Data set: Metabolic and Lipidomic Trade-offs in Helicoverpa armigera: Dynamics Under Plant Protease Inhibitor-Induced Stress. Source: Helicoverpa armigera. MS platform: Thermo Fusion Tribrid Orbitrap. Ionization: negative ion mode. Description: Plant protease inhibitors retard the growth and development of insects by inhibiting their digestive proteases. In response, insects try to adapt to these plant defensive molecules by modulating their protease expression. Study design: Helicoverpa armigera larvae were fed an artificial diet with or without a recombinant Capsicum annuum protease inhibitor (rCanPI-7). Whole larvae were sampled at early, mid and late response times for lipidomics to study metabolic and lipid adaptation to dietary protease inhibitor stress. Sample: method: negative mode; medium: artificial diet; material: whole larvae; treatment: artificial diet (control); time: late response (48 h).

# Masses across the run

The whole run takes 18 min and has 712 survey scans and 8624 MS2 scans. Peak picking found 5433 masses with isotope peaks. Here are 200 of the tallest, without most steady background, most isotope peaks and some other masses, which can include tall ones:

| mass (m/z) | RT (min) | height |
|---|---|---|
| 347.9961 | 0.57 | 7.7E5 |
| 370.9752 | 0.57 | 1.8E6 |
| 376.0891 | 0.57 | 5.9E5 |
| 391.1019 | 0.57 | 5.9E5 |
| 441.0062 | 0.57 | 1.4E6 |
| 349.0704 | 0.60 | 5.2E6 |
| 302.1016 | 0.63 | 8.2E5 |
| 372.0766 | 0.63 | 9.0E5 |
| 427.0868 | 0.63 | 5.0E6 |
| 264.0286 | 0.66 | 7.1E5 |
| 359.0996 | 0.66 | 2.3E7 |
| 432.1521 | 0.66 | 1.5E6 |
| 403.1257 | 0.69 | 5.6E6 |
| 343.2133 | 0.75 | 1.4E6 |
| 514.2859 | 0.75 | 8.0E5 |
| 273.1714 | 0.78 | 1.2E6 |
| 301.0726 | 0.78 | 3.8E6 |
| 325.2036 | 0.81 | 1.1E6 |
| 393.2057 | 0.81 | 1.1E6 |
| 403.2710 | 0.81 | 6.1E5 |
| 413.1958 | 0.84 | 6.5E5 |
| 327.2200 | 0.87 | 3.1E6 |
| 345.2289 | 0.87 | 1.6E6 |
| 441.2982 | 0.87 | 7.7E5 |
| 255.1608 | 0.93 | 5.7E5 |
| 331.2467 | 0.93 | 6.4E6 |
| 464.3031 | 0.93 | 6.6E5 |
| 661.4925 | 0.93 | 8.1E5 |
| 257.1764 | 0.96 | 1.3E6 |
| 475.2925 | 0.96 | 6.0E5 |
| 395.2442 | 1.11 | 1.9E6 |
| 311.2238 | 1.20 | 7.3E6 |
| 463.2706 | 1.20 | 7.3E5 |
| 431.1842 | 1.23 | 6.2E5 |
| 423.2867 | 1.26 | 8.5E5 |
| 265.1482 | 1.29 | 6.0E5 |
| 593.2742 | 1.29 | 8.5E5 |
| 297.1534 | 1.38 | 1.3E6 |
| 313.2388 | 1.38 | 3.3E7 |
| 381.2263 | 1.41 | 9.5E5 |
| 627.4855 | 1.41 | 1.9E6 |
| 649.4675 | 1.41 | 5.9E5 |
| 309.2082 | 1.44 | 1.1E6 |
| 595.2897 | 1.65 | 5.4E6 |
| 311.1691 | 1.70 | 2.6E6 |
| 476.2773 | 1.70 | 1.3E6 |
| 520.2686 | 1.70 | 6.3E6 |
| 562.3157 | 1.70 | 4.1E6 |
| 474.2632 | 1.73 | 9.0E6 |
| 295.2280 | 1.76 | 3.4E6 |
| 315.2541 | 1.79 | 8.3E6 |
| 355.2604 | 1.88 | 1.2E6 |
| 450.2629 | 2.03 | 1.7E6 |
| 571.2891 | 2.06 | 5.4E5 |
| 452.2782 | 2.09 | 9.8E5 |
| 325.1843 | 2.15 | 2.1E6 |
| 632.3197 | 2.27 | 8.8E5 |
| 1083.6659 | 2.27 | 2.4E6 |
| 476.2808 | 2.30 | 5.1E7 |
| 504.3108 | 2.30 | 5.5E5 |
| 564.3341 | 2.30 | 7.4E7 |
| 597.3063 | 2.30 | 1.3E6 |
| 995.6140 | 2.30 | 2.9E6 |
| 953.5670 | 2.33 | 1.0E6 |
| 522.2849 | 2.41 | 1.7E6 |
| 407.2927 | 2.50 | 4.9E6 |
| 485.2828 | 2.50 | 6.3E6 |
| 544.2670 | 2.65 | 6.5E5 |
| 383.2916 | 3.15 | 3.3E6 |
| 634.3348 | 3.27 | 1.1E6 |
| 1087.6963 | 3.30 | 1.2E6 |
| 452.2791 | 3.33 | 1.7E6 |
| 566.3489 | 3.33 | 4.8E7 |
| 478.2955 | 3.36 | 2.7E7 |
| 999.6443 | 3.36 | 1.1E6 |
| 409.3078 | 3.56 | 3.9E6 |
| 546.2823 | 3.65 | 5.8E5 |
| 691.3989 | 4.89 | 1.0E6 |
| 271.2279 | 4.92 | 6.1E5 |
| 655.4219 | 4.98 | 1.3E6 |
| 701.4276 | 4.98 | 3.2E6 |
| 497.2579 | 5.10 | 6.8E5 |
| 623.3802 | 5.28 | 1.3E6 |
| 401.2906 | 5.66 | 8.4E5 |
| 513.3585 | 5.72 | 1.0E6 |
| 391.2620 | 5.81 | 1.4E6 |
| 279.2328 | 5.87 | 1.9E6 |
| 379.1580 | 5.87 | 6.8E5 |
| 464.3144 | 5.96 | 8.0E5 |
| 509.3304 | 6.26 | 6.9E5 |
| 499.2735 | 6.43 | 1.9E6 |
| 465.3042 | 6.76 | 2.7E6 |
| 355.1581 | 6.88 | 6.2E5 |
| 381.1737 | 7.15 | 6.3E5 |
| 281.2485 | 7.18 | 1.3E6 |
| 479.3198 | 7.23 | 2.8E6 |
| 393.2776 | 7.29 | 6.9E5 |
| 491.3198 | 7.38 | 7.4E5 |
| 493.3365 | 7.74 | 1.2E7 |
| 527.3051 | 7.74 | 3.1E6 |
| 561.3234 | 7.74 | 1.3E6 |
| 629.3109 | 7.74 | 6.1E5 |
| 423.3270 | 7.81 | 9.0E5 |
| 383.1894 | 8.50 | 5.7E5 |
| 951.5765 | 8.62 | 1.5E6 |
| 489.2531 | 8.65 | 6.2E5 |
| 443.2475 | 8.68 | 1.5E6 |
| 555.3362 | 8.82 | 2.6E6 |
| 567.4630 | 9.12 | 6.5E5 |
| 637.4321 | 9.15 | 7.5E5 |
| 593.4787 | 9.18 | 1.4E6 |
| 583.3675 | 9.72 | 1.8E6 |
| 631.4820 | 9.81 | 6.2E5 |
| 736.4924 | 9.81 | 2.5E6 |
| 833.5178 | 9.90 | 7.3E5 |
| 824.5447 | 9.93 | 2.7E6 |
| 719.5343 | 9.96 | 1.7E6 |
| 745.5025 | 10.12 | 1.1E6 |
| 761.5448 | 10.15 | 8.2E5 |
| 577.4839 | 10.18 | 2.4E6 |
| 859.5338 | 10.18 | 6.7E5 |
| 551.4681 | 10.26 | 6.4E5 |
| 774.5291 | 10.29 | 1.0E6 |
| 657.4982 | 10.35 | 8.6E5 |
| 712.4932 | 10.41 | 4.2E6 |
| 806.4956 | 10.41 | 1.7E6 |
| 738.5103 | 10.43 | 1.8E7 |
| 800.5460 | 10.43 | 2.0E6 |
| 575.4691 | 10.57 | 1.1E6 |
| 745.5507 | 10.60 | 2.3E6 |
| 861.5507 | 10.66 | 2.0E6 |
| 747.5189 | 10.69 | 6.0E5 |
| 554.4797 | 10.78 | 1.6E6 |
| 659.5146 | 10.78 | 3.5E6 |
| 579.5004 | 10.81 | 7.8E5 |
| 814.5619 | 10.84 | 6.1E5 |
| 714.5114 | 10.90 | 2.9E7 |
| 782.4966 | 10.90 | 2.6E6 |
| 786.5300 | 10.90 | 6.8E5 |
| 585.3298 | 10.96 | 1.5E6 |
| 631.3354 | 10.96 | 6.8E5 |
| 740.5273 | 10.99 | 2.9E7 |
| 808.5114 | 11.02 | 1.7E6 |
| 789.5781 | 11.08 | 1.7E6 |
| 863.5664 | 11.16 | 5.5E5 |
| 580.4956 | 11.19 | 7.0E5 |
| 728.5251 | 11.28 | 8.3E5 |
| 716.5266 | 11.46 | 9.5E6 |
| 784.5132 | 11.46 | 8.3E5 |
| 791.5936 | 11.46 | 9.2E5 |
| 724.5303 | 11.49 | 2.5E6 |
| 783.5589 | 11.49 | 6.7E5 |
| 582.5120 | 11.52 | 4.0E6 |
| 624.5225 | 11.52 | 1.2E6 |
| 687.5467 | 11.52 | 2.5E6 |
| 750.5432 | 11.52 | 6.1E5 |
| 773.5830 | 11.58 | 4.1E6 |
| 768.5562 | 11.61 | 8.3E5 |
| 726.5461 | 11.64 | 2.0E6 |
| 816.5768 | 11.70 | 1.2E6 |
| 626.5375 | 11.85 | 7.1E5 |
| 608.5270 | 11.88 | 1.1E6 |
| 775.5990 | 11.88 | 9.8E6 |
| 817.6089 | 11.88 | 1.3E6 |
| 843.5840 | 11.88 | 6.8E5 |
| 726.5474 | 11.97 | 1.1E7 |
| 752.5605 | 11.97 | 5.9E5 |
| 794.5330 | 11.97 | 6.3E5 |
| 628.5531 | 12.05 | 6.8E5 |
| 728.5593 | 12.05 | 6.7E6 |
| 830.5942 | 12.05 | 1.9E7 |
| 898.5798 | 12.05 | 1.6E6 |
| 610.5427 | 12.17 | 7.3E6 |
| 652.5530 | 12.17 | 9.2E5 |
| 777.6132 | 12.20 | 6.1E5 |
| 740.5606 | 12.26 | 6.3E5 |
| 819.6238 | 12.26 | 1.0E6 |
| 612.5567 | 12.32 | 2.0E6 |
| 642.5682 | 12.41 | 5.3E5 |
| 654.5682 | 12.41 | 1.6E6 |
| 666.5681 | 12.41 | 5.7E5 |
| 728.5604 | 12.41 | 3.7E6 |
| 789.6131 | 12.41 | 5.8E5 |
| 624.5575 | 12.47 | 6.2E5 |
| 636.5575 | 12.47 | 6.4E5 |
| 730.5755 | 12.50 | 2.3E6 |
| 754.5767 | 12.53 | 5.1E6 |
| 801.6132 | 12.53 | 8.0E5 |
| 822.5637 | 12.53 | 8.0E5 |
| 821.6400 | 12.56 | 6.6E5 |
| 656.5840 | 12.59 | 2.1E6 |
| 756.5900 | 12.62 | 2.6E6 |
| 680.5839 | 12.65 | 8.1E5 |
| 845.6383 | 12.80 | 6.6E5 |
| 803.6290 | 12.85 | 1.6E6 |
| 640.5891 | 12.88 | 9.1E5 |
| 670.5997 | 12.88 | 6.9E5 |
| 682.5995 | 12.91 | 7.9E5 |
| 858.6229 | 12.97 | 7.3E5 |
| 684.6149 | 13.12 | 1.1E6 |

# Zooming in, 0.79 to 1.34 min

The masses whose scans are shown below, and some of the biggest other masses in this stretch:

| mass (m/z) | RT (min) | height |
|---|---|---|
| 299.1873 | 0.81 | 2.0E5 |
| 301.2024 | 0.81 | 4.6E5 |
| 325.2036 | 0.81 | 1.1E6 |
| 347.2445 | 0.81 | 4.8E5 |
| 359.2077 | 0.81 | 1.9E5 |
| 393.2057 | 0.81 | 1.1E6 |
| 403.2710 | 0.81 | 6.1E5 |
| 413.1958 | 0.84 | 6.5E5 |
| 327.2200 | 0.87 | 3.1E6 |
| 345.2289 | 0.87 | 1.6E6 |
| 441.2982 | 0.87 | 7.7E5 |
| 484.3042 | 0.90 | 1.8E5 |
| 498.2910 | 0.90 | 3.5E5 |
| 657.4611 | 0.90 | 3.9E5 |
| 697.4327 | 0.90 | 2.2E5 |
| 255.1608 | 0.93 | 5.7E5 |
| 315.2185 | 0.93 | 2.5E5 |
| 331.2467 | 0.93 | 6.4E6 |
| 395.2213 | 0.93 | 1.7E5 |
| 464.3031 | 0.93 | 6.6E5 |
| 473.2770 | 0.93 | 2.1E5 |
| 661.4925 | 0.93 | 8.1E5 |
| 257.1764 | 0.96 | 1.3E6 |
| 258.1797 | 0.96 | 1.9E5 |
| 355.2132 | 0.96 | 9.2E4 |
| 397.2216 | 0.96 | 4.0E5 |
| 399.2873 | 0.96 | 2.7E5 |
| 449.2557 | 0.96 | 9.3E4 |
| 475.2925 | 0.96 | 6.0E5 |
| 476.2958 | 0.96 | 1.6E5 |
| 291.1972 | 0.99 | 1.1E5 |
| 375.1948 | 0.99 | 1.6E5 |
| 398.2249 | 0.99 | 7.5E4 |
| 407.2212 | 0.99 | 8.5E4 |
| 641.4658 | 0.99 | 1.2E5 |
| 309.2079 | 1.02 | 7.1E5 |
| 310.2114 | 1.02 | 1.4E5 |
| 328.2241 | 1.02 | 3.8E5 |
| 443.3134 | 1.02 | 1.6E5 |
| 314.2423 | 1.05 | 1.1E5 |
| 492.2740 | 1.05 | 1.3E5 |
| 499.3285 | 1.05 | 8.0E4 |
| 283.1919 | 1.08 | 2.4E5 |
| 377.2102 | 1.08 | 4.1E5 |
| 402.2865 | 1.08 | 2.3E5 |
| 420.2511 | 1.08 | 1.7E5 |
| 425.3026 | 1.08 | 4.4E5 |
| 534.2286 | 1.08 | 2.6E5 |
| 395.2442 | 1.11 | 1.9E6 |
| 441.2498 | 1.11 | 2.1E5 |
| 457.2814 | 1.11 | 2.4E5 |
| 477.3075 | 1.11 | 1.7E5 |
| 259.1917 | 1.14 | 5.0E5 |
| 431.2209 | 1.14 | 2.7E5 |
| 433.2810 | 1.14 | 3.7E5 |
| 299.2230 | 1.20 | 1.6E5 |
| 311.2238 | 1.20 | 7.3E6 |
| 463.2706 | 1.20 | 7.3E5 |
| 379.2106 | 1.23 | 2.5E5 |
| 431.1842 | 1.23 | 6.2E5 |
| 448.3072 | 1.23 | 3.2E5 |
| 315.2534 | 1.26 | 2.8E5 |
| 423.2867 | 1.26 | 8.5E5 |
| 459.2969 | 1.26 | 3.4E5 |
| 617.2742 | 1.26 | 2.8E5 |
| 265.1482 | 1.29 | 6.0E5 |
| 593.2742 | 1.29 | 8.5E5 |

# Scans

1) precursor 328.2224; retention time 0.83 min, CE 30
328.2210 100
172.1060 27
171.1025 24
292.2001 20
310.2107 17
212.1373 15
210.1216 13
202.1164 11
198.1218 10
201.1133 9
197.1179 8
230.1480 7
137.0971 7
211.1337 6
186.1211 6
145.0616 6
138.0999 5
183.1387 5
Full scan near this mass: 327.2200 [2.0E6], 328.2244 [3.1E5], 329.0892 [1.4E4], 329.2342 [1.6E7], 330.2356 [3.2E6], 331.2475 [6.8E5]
Composition C18H31O5-; not identified further. What was isolated is the M+1 isotope of that ion.

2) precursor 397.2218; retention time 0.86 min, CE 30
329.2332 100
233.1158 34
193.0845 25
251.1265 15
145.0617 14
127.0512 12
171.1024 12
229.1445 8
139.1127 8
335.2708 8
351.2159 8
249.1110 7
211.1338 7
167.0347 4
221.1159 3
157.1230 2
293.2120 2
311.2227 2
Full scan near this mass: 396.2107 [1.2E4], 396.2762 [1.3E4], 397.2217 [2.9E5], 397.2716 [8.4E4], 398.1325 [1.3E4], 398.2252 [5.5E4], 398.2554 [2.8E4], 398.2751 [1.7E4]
Tentative composition C21H33O7-.
Assigned peaks: 139.1127 = C9H15O-; 167.0347 = C8H7O4-; 171.1024 = C9H15O3-; 211.1338 = C12H19O3- (C9H14O4 lost); 229.1445 = C12H21O4- (C9H12O3 lost); 351.2159 = C20H31O5- (CH2O2 lost)

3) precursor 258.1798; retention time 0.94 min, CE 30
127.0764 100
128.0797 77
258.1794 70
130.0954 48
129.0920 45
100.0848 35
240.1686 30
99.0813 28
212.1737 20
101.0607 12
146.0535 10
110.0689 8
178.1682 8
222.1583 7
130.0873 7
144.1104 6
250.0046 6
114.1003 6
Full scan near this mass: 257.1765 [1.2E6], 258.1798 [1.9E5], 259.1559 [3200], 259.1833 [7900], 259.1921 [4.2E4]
Composition C14H25O4-; not identified further. What was isolated is the M+1 isotope of that ion.

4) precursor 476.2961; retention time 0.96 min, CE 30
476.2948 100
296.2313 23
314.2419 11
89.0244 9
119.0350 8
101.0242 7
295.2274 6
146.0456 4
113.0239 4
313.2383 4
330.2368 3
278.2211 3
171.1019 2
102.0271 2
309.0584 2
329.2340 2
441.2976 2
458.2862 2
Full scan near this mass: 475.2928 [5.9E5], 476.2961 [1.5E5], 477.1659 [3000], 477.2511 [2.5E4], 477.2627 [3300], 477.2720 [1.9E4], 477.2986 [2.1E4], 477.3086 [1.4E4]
Composition C24H43O9-; not identified further. What was isolated is the M+1 isotope of that ion.

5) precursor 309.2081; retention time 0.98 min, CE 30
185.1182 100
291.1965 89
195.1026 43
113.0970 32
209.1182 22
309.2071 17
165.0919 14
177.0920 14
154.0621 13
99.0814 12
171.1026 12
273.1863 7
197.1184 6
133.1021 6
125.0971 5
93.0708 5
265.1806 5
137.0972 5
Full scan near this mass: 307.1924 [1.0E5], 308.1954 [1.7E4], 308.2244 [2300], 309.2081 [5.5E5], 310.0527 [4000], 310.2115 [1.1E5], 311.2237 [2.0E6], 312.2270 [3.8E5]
Composition C18H29O4-; not identified further.
Assigned peaks: 93.0708 = C7H9-; 99.0814 = C6H11O-; 113.0970 = C7H13O- (C11H16O3 lost); 125.0971 = C8H13O- (C10H16O3 lost); 133.1021 = C10H13- (C8H16O4 lost); 137.0972 = C9H13O- (C9H16O3 lost); 165.0919 = C10H13O2- (C8H16O2 lost); 171.1026 = C9H15O3- (C9H14O lost); 177.0920 = C11H13O2- (C7H16O2 lost); 185.1182 = C10H17O3- (C8H12O lost); 195.1026 = C11H15O3- (C7H14O lost); 197.1184 = C11H17O3- (C7H12O lost); 209.1182 = C12H17O3- (C6H12O lost); 265.1806 = C16H25O3- (C2H4O lost); 273.1863 = C18H25O2- (2 H2O lost); 291.1965 = C18H27O3- (H2O lost); 309.2071 = C18H29O4- precursor

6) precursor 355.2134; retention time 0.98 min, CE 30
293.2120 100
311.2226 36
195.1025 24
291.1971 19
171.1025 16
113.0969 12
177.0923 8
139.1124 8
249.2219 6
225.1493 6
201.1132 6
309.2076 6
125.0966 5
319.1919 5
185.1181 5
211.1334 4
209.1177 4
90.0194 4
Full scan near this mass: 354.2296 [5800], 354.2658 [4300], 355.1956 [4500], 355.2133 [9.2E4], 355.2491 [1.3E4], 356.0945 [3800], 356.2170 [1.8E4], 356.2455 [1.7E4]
Comes out with scan 5, and the two masses fit one molecule, C18H30O4, as [M-H]- there and [M+HCOO]- here. The ion is then C19H31O6-.
Assigned peaks: 113.0969 = C7H13O-; 125.0966 = C8H13O-; 139.1124 = C9H15O-; 171.1025 = C9H15O3- (C10H16O3 lost); 177.0923 = C11H13O2- (C8H18O4 lost); 185.1181 = C10H17O3- (C9H14O3 lost); 195.1025 = C11H15O3- (C8H16O3 lost); 201.1132 = C10H17O4- (C9H14O2 lost); 225.1493 = C13H21O3- (C6H10O3 lost); 249.2219 = C17H29O- (C2H2O5 lost); 291.1971 = C18H27O3- (CH2O2 + H2O lost); 293.2120 = C18H29O3- (CH2O3 lost); 309.2076 = C18H29O4- (CH2O2 lost); 311.2226 = C18H31O4- (CO2 lost); 319.1919 = C19H27O4- (2 H2O lost)

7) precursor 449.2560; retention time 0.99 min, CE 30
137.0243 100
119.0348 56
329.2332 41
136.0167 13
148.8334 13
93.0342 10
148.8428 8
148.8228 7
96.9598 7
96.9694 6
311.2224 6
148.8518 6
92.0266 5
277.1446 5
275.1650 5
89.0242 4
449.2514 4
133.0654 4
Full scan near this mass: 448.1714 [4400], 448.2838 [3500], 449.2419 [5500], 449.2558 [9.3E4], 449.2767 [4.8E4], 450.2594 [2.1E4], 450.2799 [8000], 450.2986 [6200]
C25H37O7-; most likely C25H38O7 as [M-H]-. No structure assigned.
Assigned peaks: 89.0242 = C3H5O3-; 93.0342 = C6H5O-; 119.0348 = C4H7O4-; 133.0654 = C9H9O-; 136.0167 = C7H4O3-•; 137.0243 = C7H5O3-; 275.1650 = C17H23O3- (C8H14O4 lost); 277.1446 = C16H21O4- (C9H16O3 lost); 311.2224 = C18H31O4- (C7H6O3 lost); 329.2332 = C18H33O5- (C7H4O2 lost); 449.2514 = C25H37O7- precursor

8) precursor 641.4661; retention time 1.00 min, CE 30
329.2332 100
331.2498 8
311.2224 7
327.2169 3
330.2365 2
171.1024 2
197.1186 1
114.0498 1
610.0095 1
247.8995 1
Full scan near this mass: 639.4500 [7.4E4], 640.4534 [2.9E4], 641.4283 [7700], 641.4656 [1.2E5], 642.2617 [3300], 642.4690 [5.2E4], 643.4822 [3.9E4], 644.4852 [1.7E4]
Tentative composition C36H65O9-.
Assigned peaks: 311.2224 = C18H31O4-; 329.2332 = C18H33O5-; 331.2498 = C18H35O5-

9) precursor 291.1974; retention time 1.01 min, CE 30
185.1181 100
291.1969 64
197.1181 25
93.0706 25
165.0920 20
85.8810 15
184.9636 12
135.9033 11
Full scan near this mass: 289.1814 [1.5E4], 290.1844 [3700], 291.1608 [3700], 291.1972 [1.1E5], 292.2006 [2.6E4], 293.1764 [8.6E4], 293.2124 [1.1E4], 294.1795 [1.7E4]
Elutes with scan 5, and the two masses fit one molecule, C18H30O4, as [M-H]- there and [M-H-H2O]- here. The ion is then C18H27O3-.
Assigned peaks: 93.0706 = C7H9- (C11H18O3 lost); 165.0920 = C10H13O2- (C8H14O lost); 185.1181 = C10H17O3- (C8H10 lost); 197.1181 = C11H17O3- (C7H10 lost); 291.1969 = C18H27O3- precursor

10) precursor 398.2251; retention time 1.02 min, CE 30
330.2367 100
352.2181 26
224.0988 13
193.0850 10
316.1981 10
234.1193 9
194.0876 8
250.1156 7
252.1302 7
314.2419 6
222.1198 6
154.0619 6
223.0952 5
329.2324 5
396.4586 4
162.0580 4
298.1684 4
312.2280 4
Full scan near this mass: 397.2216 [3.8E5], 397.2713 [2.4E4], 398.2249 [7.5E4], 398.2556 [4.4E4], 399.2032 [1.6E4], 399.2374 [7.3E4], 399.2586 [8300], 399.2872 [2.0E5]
Tentative composition C21H33O7-. What was isolated is the M+1 isotope of that ion.

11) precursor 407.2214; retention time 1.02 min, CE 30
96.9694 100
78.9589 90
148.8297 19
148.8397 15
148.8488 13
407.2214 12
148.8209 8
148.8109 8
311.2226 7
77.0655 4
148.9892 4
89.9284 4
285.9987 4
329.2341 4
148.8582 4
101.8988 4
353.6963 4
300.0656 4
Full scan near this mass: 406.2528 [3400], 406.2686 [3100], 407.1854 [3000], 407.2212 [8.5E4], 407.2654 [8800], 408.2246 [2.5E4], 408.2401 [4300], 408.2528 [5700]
Candidate ion formulas, none certain: C19H36O7P-, score 0.39.

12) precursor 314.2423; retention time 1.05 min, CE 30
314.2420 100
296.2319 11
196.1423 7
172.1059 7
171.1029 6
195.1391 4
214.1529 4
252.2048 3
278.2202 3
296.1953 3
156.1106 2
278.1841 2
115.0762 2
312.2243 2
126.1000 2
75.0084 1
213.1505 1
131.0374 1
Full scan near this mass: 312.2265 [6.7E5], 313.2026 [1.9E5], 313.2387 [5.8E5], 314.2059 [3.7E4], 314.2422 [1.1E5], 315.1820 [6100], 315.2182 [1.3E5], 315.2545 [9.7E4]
Composition C18H33O4-; not identified further. What was isolated is the M+1 isotope of that ion.

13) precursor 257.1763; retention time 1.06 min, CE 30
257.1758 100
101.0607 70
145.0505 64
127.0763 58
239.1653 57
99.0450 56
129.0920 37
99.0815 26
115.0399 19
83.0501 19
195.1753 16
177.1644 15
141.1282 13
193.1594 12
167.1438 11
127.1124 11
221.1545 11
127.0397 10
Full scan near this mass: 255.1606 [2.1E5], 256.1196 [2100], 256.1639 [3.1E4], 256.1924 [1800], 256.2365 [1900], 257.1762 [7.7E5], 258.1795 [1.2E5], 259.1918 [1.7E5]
Composition C14H25O4-; not identified further. Class: Fatty Acyls.
Assigned peaks: 83.0501 = C5H7O- (C9H18O3 lost); 99.0450 = C5H7O2- (C9H18O2 lost); 99.0815 = C6H11O- (C8H14O3 lost); 101.0607 = C5H9O2- (C9H16O2 lost); 115.0399 = C5H7O3- (C9H18O lost); 127.0397 = C6H7O3- (C8H18O lost); 127.0763 = C7H11O2- (C7H14O2 lost); 127.1124 = C8H15O- (C6H10O3 lost); 129.0920 = C7H13O2- (C7H12O2 lost); 141.1282 = C9H17O- (C5H8O3 lost); 145.0505 = C6H9O4- (C8H16 lost); 167.1438 = C11H19O- (C3H6O3 lost); 177.1644 = C13H21- (CH4O4 lost); 193.1594 = C13H21O- (CH2O2 + H2O lost); 195.1753 = C13H23O- (CH2O3 lost); 221.1545 = C14H21O2- (2 H2O lost); 239.1653 = C14H23O3- (H2O lost); 257.1758 = C14H25O4- precursor

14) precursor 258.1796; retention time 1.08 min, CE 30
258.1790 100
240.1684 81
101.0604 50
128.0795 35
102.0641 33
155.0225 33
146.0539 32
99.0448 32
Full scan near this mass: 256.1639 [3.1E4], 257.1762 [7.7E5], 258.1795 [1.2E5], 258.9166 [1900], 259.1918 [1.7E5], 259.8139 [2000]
Composition C14H25O4-; not identified further. What was isolated is the M+1 isotope of that ion.

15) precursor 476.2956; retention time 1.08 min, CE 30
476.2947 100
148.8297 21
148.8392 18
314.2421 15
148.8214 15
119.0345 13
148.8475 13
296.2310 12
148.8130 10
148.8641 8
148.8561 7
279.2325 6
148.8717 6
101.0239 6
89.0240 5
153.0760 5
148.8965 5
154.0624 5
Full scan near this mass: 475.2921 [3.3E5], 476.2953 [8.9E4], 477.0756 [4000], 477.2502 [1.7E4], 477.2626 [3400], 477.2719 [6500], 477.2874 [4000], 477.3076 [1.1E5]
Composition C24H43O9-; not identified further. What was isolated is the M+1 isotope of that ion.

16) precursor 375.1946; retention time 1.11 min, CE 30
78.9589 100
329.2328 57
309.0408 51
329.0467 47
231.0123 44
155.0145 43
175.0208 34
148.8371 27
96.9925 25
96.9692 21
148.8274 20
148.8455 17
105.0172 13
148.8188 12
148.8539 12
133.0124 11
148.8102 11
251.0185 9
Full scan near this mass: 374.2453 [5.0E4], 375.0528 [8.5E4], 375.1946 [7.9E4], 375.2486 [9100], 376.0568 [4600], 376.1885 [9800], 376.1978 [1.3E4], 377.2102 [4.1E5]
C18H32O6P-; most likely C18H33O6P as [M-H]-. No structure assigned. Some main peaks are unassigned, so the spectrum may be mixed. The spectrum may be mixed.

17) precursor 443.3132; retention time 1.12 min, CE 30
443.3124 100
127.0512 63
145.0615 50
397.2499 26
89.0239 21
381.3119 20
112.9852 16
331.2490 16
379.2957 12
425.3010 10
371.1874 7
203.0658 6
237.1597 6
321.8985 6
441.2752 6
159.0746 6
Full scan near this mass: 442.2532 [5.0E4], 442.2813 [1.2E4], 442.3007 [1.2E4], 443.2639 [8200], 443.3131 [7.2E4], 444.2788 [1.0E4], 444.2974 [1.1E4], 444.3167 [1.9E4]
C23H43N2O6-; most likely C23H44N2O6 as [M-H]-. No structure assigned. Class: Carboxylic acids and derivatives.
Assigned peaks: 89.0239 = C3H5O3-; 127.0512 = C5H7N2O2-; 145.0615 = C5H9N2O3-; 237.1597 = C13H21N2O2-; 331.2490 = C18H35O5- (C5H8N2O lost); 379.2957 = C22H39N2O3- (CH2O2 + H2O lost); 381.3119 = C22H41N2O3- (CH2O3 lost); 425.3010 = C23H41N2O5- (H2O lost); 443.3124 = C23H43N2O6- precursor
Possible structures for C23H44N2O6 [M-H]- (probability): 15% CCCCCCCCC(O)C(O)CCCCCCCC(=O)NC(CCC(N)=O)C(=O)O (in silico); 4% CCCCCCCC(O)C(O)CCCCCCCCC(=O)NC(CCC(N)=O)C(=O)O (in silico); 3% NC(=O)CCC(NC(=O)CCCCCCCCC(O)CCCCCCCCO)C(=O)O (in silico); 78% none of these

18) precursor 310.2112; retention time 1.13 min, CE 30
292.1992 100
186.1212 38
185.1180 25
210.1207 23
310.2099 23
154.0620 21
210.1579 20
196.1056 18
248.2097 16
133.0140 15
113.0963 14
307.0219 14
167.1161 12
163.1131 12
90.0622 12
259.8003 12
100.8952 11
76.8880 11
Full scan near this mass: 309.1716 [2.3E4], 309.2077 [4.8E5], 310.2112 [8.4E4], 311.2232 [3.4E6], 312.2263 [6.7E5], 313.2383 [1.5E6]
Tentative composition C18H29O4-. What was isolated is the M+1 isotope of that ion.

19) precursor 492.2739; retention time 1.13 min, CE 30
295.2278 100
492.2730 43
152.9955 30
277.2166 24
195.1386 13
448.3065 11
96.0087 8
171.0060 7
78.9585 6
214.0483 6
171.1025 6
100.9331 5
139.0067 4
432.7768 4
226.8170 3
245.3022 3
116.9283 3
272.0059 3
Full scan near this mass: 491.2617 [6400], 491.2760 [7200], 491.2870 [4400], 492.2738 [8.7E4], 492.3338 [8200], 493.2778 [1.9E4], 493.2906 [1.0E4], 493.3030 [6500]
Tentatively the lipid LPE 18:2;O (C23H44NO8P, [M-H]-).
Assigned peaks: 78.9585 = O3P-; 96.0087 = C4H2NO2-; 152.9955 = C3H6O5P-; 171.0060 = C3H8O6P-; 171.1025 = C9H15O3-; 195.1386 = C12H19O2-; 214.0483 = C5H13NO6P-; 277.2166 = C18H29O2-; 295.2278 = C18H31O3- (C5H12NO5P lost); 492.2730 = C23H43NO8P- precursor

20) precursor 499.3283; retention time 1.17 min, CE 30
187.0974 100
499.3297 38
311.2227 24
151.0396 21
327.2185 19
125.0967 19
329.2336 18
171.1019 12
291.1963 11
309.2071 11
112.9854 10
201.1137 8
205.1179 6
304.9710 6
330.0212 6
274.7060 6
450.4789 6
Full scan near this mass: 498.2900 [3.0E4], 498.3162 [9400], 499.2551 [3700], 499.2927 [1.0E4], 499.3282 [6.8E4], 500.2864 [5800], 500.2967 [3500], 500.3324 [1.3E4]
Tentative composition C27H47O8-.
Assigned peaks: 125.0967 = C8H13O-; 151.0396 = C8H7O3-; 171.1019 = C9H15O3-; 187.0974 = C9H15O4-; 201.1137 = C10H17O4-; 291.1963 = C18H27O3-; 309.2071 = C18H29O4- (C9H18O4 lost); 311.2227 = C18H31O4- (C9H16O4 lost); 327.2185 = C18H31O5- (C9H16O3 lost); 329.2336 = C18H33O5- (C9H14O3 lost); 499.3297 = C27H47O8- precursor

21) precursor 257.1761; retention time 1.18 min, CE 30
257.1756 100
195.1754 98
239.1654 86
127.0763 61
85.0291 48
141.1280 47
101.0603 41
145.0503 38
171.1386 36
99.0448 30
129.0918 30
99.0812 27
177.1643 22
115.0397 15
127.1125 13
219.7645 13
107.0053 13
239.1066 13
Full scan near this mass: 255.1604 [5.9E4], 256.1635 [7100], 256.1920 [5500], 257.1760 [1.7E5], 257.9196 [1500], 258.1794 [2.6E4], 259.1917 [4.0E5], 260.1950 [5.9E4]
Composition C14H25O4-; not identified further. Class: Fatty Acyls.
Assigned peaks: 85.0291 = C4H5O2- (C10H20O2 lost); 99.0448 = C5H7O2- (C9H18O2 lost); 99.0812 = C6H11O- (C8H14O3 lost); 101.0603 = C5H9O2- (C9H16O2 lost); 115.0397 = C5H7O3- (C9H18O lost); 127.0763 = C7H11O2- (C7H14O2 lost); 127.1125 = C8H15O- (C6H10O3 lost); 129.0918 = C7H13O2- (C7H12O2 lost); 141.1280 = C9H17O- (C5H8O3 lost); 145.0503 = C6H9O4- (C8H16 lost); 171.1386 = C10H19O2- (C4H6O2 lost); 177.1643 = C13H21- (CH4O4 lost); 195.1754 = C13H23O- (CH2O3 lost); 239.1654 = C14H23O3- (H2O lost); 257.1756 = C14H25O4- precursor

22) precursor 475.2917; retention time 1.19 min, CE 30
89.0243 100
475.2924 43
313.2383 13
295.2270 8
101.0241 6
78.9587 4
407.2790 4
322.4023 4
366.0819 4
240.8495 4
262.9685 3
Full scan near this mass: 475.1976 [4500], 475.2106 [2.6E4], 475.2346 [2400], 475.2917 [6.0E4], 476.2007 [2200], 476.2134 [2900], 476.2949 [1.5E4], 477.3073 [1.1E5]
Tentative composition C24H43O9-.
Assigned peaks: 89.0243 = C3H5O3-; 101.0241 = C4H5O3-; 295.2270 = C18H31O3- (C6H12O6 lost); 313.2383 = C18H33O4- (C6H10O5 lost); 475.2924 = C24H43O9- precursor

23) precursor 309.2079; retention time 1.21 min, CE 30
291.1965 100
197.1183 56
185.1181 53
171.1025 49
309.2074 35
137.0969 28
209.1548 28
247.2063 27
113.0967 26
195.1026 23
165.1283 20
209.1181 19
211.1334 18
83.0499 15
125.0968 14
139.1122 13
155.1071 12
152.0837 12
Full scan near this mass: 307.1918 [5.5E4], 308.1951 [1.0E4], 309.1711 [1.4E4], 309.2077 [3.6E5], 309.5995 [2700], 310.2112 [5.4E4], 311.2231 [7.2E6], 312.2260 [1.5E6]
Composition C18H29O4-; not identified further.
Assigned peaks: 83.0499 = C5H7O-; 113.0967 = C7H13O- (C11H16O3 lost); 125.0968 = C8H13O- (C10H16O3 lost); 137.0969 = C9H13O- (C9H16O3 lost); 139.1122 = C9H15O- (C9H14O3 lost); 152.0837 = C9H12O2-•; 155.1071 = C9H15O2- (C9H14O2 lost); 165.1283 = C11H17O- (C7H12O3 lost); 171.1025 = C9H15O3- (C9H14O lost); 185.1181 = C10H17O3- (C8H12O lost); 195.1026 = C11H15O3- (C7H14O lost); 197.1183 = C11H17O3- (C7H12O lost); 209.1181 = C12H17O3- (C6H12O lost); 209.1548 = C13H21O2- (C5H8O2 lost); 211.1334 = C12H19O3- (C6H10O lost); 247.2063 = C17H27O- (CH2O3 lost); 291.1965 = C18H27O3- (H2O lost); 309.2074 = C18H29O4- precursor

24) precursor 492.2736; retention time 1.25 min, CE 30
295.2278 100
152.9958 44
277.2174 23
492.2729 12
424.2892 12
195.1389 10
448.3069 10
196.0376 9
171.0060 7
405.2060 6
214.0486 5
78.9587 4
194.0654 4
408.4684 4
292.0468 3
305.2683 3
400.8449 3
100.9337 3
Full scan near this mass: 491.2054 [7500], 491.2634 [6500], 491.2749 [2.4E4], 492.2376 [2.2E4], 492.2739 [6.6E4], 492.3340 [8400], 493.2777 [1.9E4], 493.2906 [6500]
Tentatively the lipid LPE 18:2;O (C23H44NO8P, [M-H]-).
Assigned peaks: 78.9587 = O3P-; 152.9958 = C3H6O5P-; 171.0060 = C3H8O6P-; 195.1389 = C12H19O2-; 196.0376 = C5H11NO5P-; 214.0486 = C5H13NO6P-; 277.2174 = C18H29O2-; 295.2278 = C18H31O3- (C5H12NO5P lost); 405.2060 = C19H34O7P- (C4H9NO lost); 492.2729 = C23H43NO8P- precursor

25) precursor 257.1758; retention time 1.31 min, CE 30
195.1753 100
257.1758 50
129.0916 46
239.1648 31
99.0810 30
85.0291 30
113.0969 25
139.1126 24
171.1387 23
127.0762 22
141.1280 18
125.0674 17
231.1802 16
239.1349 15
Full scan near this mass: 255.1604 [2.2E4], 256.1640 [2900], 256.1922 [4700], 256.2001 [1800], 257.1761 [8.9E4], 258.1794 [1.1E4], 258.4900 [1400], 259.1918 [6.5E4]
Composition C14H25O4-; not identified further.
Assigned peaks: 85.0291 = C4H5O2- (C10H20O2 lost); 99.0810 = C6H11O- (C8H14O3 lost); 113.0969 = C7H13O- (C7H12O3 lost); 127.0762 = C7H11O2- (C7H14O2 lost); 129.0916 = C7H13O2- (C7H12O2 lost); 139.1126 = C9H15O- (C5H10O3 lost); 141.1280 = C9H17O- (C5H8O3 lost); 171.1387 = C10H19O2- (C4H6O2 lost); 195.1753 = C13H23O- (CH2O3 lost); 239.1648 = C14H23O3- (H2O lost); 257.1758 = C14H25O4- precursor

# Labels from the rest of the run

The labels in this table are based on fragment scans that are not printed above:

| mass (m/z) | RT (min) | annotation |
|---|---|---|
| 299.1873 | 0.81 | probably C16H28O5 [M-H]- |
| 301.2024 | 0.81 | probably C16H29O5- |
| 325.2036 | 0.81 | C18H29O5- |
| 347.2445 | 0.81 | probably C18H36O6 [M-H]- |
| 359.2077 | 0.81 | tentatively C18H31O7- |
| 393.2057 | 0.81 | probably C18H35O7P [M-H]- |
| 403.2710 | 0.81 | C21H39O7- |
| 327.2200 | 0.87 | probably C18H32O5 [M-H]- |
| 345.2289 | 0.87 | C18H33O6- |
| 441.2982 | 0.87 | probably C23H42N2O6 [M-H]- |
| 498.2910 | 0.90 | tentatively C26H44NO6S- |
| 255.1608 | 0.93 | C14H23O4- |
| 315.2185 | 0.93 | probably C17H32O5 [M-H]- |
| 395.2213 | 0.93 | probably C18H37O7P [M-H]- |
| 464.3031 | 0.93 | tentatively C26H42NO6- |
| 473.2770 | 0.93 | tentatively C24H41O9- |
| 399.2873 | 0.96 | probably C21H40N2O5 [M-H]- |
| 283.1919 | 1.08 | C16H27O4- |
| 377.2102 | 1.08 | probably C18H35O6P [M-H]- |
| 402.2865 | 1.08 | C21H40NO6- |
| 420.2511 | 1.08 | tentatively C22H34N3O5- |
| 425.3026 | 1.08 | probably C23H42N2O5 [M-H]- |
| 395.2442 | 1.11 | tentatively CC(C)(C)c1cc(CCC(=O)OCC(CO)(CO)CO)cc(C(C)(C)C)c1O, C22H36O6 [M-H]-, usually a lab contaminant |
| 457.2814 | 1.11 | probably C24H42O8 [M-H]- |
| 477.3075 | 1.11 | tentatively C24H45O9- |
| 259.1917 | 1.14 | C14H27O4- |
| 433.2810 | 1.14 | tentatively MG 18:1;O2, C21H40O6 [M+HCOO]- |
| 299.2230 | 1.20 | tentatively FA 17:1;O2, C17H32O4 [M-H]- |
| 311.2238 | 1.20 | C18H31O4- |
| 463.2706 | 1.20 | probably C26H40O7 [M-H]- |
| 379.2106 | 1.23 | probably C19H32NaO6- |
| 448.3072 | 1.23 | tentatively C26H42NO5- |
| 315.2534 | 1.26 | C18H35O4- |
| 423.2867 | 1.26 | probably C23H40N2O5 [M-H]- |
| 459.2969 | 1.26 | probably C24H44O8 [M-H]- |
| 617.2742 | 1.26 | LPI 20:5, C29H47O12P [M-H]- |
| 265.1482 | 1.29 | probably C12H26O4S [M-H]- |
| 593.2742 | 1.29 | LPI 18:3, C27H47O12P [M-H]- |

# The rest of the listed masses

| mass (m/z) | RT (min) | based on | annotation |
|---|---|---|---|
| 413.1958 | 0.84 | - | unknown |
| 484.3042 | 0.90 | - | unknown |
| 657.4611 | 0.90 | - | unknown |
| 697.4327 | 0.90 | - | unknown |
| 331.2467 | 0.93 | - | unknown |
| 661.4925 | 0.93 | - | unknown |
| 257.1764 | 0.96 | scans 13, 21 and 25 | C14H25O4- |
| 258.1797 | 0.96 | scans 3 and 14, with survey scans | probably an isotope peak of 257.1764 |
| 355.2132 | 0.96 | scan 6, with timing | probably [M+HCOO]- of the molecule that gives 309.2079 (C18H30O4) |
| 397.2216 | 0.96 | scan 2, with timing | tentatively C21H33O7-, though it may just be [M-H+CH3COONa]- of the molecule that gives 315.2185 (C17H32O5) |
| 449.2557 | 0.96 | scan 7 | probably C25H38O7 [M-H]- |
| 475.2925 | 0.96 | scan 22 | tentatively C24H43O9- |
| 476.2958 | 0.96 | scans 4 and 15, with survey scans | probably an isotope peak of 475.2925 |
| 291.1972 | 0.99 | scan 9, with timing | probably [M-H-H2O]- of the molecule that gives 309.2079 (C18H30O4) |
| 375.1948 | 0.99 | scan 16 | probably C18H33O6P [M-H]- (the spectrum may be mixed) |
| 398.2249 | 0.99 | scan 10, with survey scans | probably an isotope peak of 397.2216 |
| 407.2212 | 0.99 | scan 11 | unknown |
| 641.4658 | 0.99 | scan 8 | tentatively C36H65O9- |
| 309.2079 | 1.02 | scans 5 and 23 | C18H29O4-, which with 355.2132 and 291.1972 fits [M-H]- of C18H30O4 |
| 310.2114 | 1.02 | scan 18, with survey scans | probably an isotope peak of 309.2079 |
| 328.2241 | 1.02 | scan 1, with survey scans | probably an isotope peak of 327.2200 |
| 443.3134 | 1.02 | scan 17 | probably C23H44N2O6 [M-H]- |
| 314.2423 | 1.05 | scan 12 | perhaps an isotope peak of C18H33O4- |
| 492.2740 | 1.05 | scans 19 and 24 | tentatively LPE 18:2;O, C23H44NO8P [M-H]- |
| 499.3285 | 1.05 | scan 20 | tentatively C27H47O8- |
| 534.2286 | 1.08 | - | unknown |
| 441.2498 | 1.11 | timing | probably [M+HCOO]- of the molecule that gives 395.2442 (C22H36O6), usually a lab contaminant |
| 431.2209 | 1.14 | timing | probably [M+Cl]- of the molecule that gives 395.2442 (C22H36O6), usually a lab contaminant |
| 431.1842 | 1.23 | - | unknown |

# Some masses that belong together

- At 1.02 min, 3 masses probably come from one molecule, C18H30O4: 309.2079 [M-H]-, 355.2132 [M+HCOO]- and 291.1972 [M-H-H2O]-.
- At 1.11 min, 3 masses probably come from one molecule, tentatively CC(C)(C)c1cc(CCC(=O)OCC(CO)(CO)CO)cc(C(C)(C)C)c1O (C22H36O6), usually a lab contaminant: 395.2442 [M-H]-, 441.2498 [M+HCOO]- and 431.2209 [M+Cl]-.